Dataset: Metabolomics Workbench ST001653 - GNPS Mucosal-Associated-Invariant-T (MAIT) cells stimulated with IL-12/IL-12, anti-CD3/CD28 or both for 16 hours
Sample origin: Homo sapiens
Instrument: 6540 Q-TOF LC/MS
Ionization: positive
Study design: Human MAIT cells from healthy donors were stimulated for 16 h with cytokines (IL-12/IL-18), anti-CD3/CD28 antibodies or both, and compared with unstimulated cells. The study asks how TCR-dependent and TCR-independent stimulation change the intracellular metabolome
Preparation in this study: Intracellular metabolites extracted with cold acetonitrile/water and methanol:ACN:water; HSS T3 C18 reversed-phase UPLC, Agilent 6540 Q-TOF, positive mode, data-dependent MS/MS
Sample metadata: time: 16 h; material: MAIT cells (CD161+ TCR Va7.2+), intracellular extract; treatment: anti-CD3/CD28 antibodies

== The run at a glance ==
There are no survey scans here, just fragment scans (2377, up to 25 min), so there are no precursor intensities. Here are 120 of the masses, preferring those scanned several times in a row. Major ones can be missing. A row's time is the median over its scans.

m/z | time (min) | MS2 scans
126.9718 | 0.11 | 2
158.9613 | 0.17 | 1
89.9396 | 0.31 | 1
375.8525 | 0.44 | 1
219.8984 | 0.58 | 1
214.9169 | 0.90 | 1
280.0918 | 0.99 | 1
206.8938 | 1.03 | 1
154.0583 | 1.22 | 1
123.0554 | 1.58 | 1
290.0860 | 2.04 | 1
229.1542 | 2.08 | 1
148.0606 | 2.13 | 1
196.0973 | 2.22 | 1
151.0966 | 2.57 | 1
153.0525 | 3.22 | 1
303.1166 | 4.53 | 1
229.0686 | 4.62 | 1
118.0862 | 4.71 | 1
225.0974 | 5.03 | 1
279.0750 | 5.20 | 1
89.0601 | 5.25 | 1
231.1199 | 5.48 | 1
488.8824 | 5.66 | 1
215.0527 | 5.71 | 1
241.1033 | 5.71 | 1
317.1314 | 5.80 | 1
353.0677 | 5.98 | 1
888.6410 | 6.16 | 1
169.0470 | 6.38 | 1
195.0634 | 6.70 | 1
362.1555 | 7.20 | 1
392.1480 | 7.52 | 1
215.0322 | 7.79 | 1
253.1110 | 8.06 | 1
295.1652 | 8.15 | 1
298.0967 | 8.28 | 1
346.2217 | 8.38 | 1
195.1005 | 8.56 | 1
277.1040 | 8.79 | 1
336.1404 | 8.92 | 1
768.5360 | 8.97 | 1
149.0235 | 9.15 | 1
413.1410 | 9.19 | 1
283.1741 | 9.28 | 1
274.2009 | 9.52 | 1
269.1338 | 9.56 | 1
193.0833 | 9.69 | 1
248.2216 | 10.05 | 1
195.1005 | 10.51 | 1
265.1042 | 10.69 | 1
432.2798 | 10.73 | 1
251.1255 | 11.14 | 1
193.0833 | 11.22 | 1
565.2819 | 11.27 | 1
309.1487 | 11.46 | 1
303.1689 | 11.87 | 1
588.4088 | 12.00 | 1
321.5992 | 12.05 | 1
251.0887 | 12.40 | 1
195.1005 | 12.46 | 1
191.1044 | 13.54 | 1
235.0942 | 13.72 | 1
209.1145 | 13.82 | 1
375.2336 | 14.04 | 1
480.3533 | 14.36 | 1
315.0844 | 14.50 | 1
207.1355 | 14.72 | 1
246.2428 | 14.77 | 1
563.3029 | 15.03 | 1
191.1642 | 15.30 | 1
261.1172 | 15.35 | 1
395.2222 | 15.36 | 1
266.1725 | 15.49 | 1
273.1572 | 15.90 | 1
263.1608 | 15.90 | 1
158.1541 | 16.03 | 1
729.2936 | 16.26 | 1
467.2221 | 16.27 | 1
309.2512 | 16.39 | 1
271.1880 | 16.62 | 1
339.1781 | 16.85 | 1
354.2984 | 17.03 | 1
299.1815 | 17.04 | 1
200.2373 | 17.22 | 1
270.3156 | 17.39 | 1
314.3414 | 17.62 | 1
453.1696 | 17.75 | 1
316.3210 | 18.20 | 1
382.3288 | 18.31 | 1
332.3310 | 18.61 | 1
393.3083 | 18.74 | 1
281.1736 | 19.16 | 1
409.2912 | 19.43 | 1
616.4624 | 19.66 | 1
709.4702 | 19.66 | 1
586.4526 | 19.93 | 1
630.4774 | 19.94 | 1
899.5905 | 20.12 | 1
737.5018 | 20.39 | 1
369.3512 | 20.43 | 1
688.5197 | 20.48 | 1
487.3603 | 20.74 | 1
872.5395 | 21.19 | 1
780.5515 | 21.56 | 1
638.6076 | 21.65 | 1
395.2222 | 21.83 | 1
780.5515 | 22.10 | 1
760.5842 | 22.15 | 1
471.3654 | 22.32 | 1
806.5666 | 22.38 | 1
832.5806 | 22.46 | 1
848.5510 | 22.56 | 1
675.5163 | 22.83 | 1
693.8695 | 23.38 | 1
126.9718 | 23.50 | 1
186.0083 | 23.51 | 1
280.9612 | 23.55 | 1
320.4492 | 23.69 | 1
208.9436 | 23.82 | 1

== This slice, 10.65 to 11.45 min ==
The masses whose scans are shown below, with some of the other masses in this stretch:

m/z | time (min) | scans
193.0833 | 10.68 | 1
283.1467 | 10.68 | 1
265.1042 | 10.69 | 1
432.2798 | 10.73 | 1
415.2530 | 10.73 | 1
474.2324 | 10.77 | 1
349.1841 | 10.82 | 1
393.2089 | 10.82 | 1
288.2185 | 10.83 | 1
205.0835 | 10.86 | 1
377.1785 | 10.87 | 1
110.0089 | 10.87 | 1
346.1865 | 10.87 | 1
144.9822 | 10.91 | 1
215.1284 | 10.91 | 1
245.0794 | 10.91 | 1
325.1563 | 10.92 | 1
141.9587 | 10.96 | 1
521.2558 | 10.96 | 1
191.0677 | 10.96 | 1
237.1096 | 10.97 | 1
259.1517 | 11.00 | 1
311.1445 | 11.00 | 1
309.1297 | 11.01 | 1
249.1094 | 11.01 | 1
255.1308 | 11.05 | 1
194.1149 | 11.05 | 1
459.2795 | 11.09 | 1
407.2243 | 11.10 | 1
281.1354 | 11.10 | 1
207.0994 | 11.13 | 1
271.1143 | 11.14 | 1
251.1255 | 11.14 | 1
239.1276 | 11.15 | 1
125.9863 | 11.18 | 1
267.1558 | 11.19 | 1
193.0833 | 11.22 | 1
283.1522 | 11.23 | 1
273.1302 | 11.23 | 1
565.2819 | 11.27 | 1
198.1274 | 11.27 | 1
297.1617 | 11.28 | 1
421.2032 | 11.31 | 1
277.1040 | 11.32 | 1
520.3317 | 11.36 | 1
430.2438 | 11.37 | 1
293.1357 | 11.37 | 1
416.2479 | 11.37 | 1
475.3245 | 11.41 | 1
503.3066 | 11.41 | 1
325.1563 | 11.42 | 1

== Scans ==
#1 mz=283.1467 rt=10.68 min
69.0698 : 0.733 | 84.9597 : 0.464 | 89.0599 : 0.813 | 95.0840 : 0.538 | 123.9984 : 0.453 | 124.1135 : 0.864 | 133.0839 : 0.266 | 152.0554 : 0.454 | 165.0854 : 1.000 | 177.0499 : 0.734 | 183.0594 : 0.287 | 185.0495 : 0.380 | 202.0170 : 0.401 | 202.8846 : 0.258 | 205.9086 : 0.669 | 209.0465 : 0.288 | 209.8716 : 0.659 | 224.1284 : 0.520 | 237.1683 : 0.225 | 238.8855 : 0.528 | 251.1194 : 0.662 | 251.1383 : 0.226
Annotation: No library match. No confident formula. Low-mass fragments fit 89.0599 C4H9O2+, 69.0698 C5H9+. Commonly read as 89.0599 (polyethylene glycol unit), though other structures fit.

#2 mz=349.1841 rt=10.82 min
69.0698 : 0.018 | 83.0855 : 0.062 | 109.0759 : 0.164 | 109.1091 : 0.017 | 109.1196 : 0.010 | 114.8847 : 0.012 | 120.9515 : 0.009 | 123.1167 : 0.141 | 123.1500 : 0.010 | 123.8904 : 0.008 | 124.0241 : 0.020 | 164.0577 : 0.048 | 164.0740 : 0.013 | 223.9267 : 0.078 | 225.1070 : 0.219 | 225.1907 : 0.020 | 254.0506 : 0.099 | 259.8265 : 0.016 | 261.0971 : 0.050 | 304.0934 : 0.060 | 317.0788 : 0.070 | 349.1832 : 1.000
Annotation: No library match. No confident formula. Low-mass fragments fit 123.1167 C9H15+, 109.0759 C6H9N2+, 83.0855 C6H11+, 69.0698 C5H9+.

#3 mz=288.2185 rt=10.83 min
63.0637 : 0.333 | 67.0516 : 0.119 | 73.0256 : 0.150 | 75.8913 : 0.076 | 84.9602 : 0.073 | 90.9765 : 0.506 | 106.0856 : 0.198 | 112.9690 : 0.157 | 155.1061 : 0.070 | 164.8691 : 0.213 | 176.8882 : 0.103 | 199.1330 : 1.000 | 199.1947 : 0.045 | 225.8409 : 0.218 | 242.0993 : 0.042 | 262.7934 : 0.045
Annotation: Ion formula probably C15H30NO4+. A better scan would help confirm this. Much of the strong signal is not assigned to this ion.

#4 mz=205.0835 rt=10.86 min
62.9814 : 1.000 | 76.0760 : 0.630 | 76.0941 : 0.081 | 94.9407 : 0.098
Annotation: Ion formula probably C10H14NaO3+. Much of the strong signal is not assigned to this ion.

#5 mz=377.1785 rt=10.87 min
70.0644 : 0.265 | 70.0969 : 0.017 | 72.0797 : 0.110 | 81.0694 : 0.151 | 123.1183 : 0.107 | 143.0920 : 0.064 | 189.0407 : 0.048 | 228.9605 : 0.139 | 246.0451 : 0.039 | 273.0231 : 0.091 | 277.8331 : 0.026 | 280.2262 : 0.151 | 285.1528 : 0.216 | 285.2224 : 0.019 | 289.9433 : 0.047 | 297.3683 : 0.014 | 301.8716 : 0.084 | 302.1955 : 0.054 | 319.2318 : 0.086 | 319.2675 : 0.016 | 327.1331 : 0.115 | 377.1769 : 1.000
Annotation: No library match. No confident formula. Low-mass fragments fit 143.0920 C5H11N4O+, 81.0694 C6H9+, 70.0644 C4H8N+. Commonly read as 70.0644 (proline immonium), though other structures fit.

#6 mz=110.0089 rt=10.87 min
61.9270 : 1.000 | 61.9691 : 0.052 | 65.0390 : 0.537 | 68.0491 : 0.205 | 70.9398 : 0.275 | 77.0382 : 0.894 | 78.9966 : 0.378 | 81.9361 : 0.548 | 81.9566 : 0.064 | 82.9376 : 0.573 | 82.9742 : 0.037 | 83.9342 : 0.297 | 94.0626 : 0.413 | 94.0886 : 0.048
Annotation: Likely inorganic or metal-containing ion. A better scan would help confirm this.

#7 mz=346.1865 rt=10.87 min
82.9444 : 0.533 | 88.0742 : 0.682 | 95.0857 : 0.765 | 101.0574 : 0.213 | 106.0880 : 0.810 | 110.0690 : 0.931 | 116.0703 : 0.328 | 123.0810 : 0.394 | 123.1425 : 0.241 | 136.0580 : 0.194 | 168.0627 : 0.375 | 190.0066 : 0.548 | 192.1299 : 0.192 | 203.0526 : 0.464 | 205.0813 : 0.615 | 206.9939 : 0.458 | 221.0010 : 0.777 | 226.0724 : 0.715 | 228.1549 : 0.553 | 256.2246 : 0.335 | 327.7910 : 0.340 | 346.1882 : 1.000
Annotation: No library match. No confident formula. Low-mass fragments fit 123.0810 C8H11O+, 116.0703 C5H10NO2+, 95.0857 C7H11+.

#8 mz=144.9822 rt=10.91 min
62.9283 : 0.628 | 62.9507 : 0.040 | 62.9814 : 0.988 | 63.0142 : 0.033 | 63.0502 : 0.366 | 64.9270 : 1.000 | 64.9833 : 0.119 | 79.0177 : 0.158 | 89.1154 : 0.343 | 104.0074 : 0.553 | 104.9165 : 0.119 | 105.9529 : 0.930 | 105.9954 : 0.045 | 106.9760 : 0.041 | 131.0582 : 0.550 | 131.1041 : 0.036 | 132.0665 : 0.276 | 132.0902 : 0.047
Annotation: Likely inorganic or metal-containing ion.

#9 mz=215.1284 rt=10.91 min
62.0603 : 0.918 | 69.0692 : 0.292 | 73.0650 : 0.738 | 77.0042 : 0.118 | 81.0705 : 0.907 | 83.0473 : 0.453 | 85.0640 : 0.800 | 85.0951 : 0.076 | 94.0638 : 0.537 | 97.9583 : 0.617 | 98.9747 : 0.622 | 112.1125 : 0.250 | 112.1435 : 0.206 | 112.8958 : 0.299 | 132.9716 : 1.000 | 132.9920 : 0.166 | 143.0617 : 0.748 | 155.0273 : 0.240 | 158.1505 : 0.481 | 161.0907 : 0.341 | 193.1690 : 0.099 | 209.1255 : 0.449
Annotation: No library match. No confident formula. Low-mass fragments fit 112.1125 C7H14N+, 81.0705 C6H9+, 73.0650 C4H9O+, 69.0692 C5H9+, 62.0603 C2H8NO+.

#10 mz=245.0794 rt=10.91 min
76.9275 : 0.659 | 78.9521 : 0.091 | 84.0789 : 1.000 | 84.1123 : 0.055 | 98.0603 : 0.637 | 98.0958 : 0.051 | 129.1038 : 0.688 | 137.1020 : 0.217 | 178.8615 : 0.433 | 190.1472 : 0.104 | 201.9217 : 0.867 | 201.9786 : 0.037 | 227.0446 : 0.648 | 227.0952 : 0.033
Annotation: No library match. No confident formula. Low-mass fragments fit 98.0958 C6H12N+, 98.0603 C5H8NO+.

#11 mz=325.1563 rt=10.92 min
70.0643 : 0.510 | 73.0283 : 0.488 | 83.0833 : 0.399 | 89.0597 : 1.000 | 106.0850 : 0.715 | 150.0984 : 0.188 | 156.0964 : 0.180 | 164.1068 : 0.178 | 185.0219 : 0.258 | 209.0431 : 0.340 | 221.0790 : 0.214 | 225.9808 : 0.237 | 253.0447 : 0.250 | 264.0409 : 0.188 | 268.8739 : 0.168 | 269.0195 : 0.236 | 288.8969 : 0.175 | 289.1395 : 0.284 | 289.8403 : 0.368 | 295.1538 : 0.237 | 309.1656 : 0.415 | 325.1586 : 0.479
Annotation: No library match. No confident formula. Low-mass fragments fit 89.0597 C4H9O2+, 73.0283 C3H5O2+, 70.0643 C4H8N+. Commonly read as 89.0597 (polyethylene glycol unit), 70.0643 (proline immonium), though other structures fit.

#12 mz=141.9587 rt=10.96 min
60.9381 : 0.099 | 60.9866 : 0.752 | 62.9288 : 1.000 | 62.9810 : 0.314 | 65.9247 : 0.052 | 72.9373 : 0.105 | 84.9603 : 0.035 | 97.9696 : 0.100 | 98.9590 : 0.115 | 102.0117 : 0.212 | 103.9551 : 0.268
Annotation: Likely inorganic or metal-containing ion.

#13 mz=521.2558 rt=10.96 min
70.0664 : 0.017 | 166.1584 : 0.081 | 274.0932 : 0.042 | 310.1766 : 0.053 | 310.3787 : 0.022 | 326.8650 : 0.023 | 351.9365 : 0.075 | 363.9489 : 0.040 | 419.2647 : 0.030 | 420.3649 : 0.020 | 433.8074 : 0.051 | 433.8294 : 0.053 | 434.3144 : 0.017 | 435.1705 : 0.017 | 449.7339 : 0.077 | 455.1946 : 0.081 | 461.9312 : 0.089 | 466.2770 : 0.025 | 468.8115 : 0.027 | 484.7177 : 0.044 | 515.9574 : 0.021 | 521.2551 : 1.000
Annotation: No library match. No confident formula. Low-mass fragments fit 166.1584 C11H20N+.

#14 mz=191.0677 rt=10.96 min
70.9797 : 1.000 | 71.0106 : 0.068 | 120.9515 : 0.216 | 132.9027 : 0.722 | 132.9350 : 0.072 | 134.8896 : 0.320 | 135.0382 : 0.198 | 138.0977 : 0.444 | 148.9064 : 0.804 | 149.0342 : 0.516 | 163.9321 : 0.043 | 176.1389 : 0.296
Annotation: Ion formula probably C9H12NaO3+. May be an in-source fragment. Much of the strong signal is not assigned to this ion.

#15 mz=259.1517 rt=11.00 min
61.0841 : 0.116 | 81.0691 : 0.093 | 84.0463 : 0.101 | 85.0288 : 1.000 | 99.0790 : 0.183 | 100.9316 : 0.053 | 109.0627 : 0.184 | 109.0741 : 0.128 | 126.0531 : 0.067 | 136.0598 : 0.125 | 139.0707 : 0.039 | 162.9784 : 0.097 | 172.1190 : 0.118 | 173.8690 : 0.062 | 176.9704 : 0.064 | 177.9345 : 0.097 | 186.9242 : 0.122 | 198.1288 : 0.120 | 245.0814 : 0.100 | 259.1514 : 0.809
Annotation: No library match. No confident formula. Low-mass fragments fit 81.0691 C6H9+.

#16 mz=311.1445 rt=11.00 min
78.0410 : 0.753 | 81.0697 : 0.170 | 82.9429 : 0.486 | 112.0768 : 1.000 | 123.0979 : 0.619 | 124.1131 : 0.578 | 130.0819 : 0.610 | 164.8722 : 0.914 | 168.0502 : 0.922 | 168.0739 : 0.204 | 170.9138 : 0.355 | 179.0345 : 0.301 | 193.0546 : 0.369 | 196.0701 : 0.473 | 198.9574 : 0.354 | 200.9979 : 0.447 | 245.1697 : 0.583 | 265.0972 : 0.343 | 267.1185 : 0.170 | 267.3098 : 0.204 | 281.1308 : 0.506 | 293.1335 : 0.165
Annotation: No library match. No confident formula. Losses from the precursor: H2O to 293.1335. Low-mass fragments fit 81.0697 C6H9+.

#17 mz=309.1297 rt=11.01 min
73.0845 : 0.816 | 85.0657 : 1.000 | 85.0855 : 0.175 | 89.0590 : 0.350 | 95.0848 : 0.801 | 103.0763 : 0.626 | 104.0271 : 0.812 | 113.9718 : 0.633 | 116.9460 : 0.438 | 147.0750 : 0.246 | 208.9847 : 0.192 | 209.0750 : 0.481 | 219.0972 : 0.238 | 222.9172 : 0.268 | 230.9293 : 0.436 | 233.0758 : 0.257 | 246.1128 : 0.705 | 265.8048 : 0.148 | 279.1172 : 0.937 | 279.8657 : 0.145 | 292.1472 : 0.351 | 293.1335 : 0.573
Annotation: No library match. No confident formula. Low-mass fragments fit 95.0848 C7H11+, 89.0590 C4H9O2+. Commonly read as 89.0590 (polyethylene glycol unit), though other structures fit.

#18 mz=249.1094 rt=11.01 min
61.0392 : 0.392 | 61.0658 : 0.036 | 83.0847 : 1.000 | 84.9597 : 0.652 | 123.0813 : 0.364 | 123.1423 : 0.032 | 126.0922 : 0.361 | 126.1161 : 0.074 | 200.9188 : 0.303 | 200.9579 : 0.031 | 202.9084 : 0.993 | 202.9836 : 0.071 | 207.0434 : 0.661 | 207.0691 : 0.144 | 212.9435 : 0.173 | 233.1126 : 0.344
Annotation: Ion formula probably C12H18NaO4+. Much of the strong signal is not assigned to this ion.

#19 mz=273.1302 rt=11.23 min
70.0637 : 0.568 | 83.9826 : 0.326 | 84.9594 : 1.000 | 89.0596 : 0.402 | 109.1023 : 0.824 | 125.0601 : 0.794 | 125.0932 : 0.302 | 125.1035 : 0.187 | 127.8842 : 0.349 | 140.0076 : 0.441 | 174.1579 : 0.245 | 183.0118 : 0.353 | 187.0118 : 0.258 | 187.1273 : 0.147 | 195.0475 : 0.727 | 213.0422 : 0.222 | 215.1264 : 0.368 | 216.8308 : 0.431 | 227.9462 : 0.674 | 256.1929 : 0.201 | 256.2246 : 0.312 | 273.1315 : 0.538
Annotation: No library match. No confident formula. Low-mass fragments fit 89.0596 C4H9O2+. Commonly read as 89.0596 (polyethylene glycol unit), though other structures fit.

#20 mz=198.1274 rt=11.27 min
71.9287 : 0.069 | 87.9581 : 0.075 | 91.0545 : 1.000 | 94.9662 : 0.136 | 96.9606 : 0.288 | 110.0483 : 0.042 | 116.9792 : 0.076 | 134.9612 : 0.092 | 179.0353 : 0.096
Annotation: The ion is C14H16N+.
Assigned peaks: 91.0545: C7H7+

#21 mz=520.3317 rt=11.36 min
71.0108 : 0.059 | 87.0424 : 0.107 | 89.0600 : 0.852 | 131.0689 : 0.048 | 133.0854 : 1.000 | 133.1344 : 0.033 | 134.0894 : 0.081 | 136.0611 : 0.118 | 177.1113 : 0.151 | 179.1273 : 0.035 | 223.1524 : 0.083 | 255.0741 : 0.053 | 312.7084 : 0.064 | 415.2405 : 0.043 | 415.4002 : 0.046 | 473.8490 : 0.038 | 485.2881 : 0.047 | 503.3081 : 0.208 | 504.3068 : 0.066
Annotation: [M+NH4]+ of C22H46O12. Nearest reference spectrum undecaethylene glycol, O(CCO)CCOCCOCCOCCOCCOCCOCCOCCOCCOCCO; the fit is partial, so an isomer is as likely. Belongs to Organic oxygen compounds > Organooxygen compounds.
Assigned peaks: 503.3081: C22H47O12+ (NH3 lost) | 177.1113: C8H17O4+ | 133.0854: C6H13O3+ | 89.0600: C4H9O2+

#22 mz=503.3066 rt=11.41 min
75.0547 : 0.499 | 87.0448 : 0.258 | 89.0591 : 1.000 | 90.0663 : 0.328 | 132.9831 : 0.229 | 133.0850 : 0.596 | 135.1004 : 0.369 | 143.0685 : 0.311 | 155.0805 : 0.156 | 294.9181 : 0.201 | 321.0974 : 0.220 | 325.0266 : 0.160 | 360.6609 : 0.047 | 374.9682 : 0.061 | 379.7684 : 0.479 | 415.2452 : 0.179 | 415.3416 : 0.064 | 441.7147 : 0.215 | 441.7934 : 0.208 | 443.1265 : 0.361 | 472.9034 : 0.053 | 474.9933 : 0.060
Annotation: Elutes with scan 21, and together they fit one molecule, C22H46O12, as [M+NH4]+ there and [M+H]+ here. Likely undecaethylene glycol, OCCOCCOCCOCCOCCOCCOCCOCCOCCOCCOCCO (C22H46O12, [M+H]+). Much of the strong signal is not assigned to this ion.

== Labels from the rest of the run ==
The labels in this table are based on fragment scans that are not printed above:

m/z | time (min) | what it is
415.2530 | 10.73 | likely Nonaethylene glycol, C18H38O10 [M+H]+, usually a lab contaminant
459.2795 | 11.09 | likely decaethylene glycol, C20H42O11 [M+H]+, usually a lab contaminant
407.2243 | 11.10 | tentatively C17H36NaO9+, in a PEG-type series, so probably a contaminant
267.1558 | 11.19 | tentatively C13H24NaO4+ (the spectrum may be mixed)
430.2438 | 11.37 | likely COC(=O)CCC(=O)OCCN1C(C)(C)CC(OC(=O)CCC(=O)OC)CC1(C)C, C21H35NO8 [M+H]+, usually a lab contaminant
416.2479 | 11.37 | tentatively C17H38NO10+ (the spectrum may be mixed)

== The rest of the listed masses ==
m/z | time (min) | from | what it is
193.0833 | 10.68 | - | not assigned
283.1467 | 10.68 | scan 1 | not assigned
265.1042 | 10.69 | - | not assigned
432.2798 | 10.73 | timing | probably [M+NH4]+ of the molecule that gives 415.2530 (likely Nonaethylene glycol), usually a lab contaminant
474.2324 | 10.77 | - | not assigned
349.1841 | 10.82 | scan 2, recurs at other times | not assigned (perhaps background, or a peak's tail)
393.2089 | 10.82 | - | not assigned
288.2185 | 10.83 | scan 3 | tentatively C15H30NO4+ (the spectrum may be mixed)
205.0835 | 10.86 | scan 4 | tentatively C10H14NaO3+ (the spectrum may be mixed)
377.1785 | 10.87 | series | likely an ethoxylated polymer, one of a series 44.026 Da apart in neutral mass
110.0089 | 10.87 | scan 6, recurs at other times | probably an inorganic or metal-containing ion (perhaps background, or a peak's tail)
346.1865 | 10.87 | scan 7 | not assigned
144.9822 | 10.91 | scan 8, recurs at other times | probably an inorganic or metal-containing ion (perhaps background, or a peak's tail)
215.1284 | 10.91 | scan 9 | not assigned
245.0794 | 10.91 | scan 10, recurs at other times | not assigned (perhaps background, or a peak's tail)
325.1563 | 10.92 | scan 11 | not assigned
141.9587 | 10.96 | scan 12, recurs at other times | probably an inorganic or metal-containing ion (perhaps background, or a peak's tail)
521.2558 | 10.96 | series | likely an ethoxylated polymer, one of a series 44.026 Da apart in neutral mass
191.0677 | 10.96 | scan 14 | tentatively C9H12NaO3+ (the spectrum may be mixed)
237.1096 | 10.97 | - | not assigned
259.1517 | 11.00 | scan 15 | not assigned
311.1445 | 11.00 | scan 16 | not assigned
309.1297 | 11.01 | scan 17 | not assigned
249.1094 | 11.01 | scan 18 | tentatively C12H18NaO4+ (the spectrum may be mixed)
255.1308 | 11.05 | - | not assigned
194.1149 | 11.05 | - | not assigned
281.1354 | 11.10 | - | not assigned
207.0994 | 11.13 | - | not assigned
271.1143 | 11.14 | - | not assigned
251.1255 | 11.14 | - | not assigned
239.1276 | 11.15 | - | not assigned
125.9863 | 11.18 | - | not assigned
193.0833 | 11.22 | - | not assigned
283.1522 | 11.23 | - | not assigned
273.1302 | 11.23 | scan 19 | not assigned
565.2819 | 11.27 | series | likely an ethoxylated polymer, one of a series 44.026 Da apart in neutral mass
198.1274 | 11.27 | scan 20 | C14H16N+
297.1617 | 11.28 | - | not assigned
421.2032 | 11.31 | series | likely an ethoxylated polymer, one of a series 44.026 Da apart in neutral mass
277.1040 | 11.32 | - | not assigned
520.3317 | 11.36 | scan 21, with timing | probably [M+NH4]+ of the molecule that gives 503.3066 (likely undecaethylene glycol), usually a lab contaminant
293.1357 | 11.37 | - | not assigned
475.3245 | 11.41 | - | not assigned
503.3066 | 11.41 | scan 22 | likely undecaethylene glycol, C22H46O12 [M+H]+ (the spectrum may be mixed), usually a lab contaminant
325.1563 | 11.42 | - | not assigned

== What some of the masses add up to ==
- At 10.73 min, 2 masses probably come from one molecule, likely Nonaethylene glycol (C18H38O10), usually a lab contaminant: 415.2530 [M+H]+ and 432.2798 [M+NH4]+.
- At 11.41 min, 2 masses probably come from one molecule, likely undecaethylene glycol (C22H46O12), usually a lab contaminant: 503.3066 [M+H]+ and 520.3317 [M+NH4]+.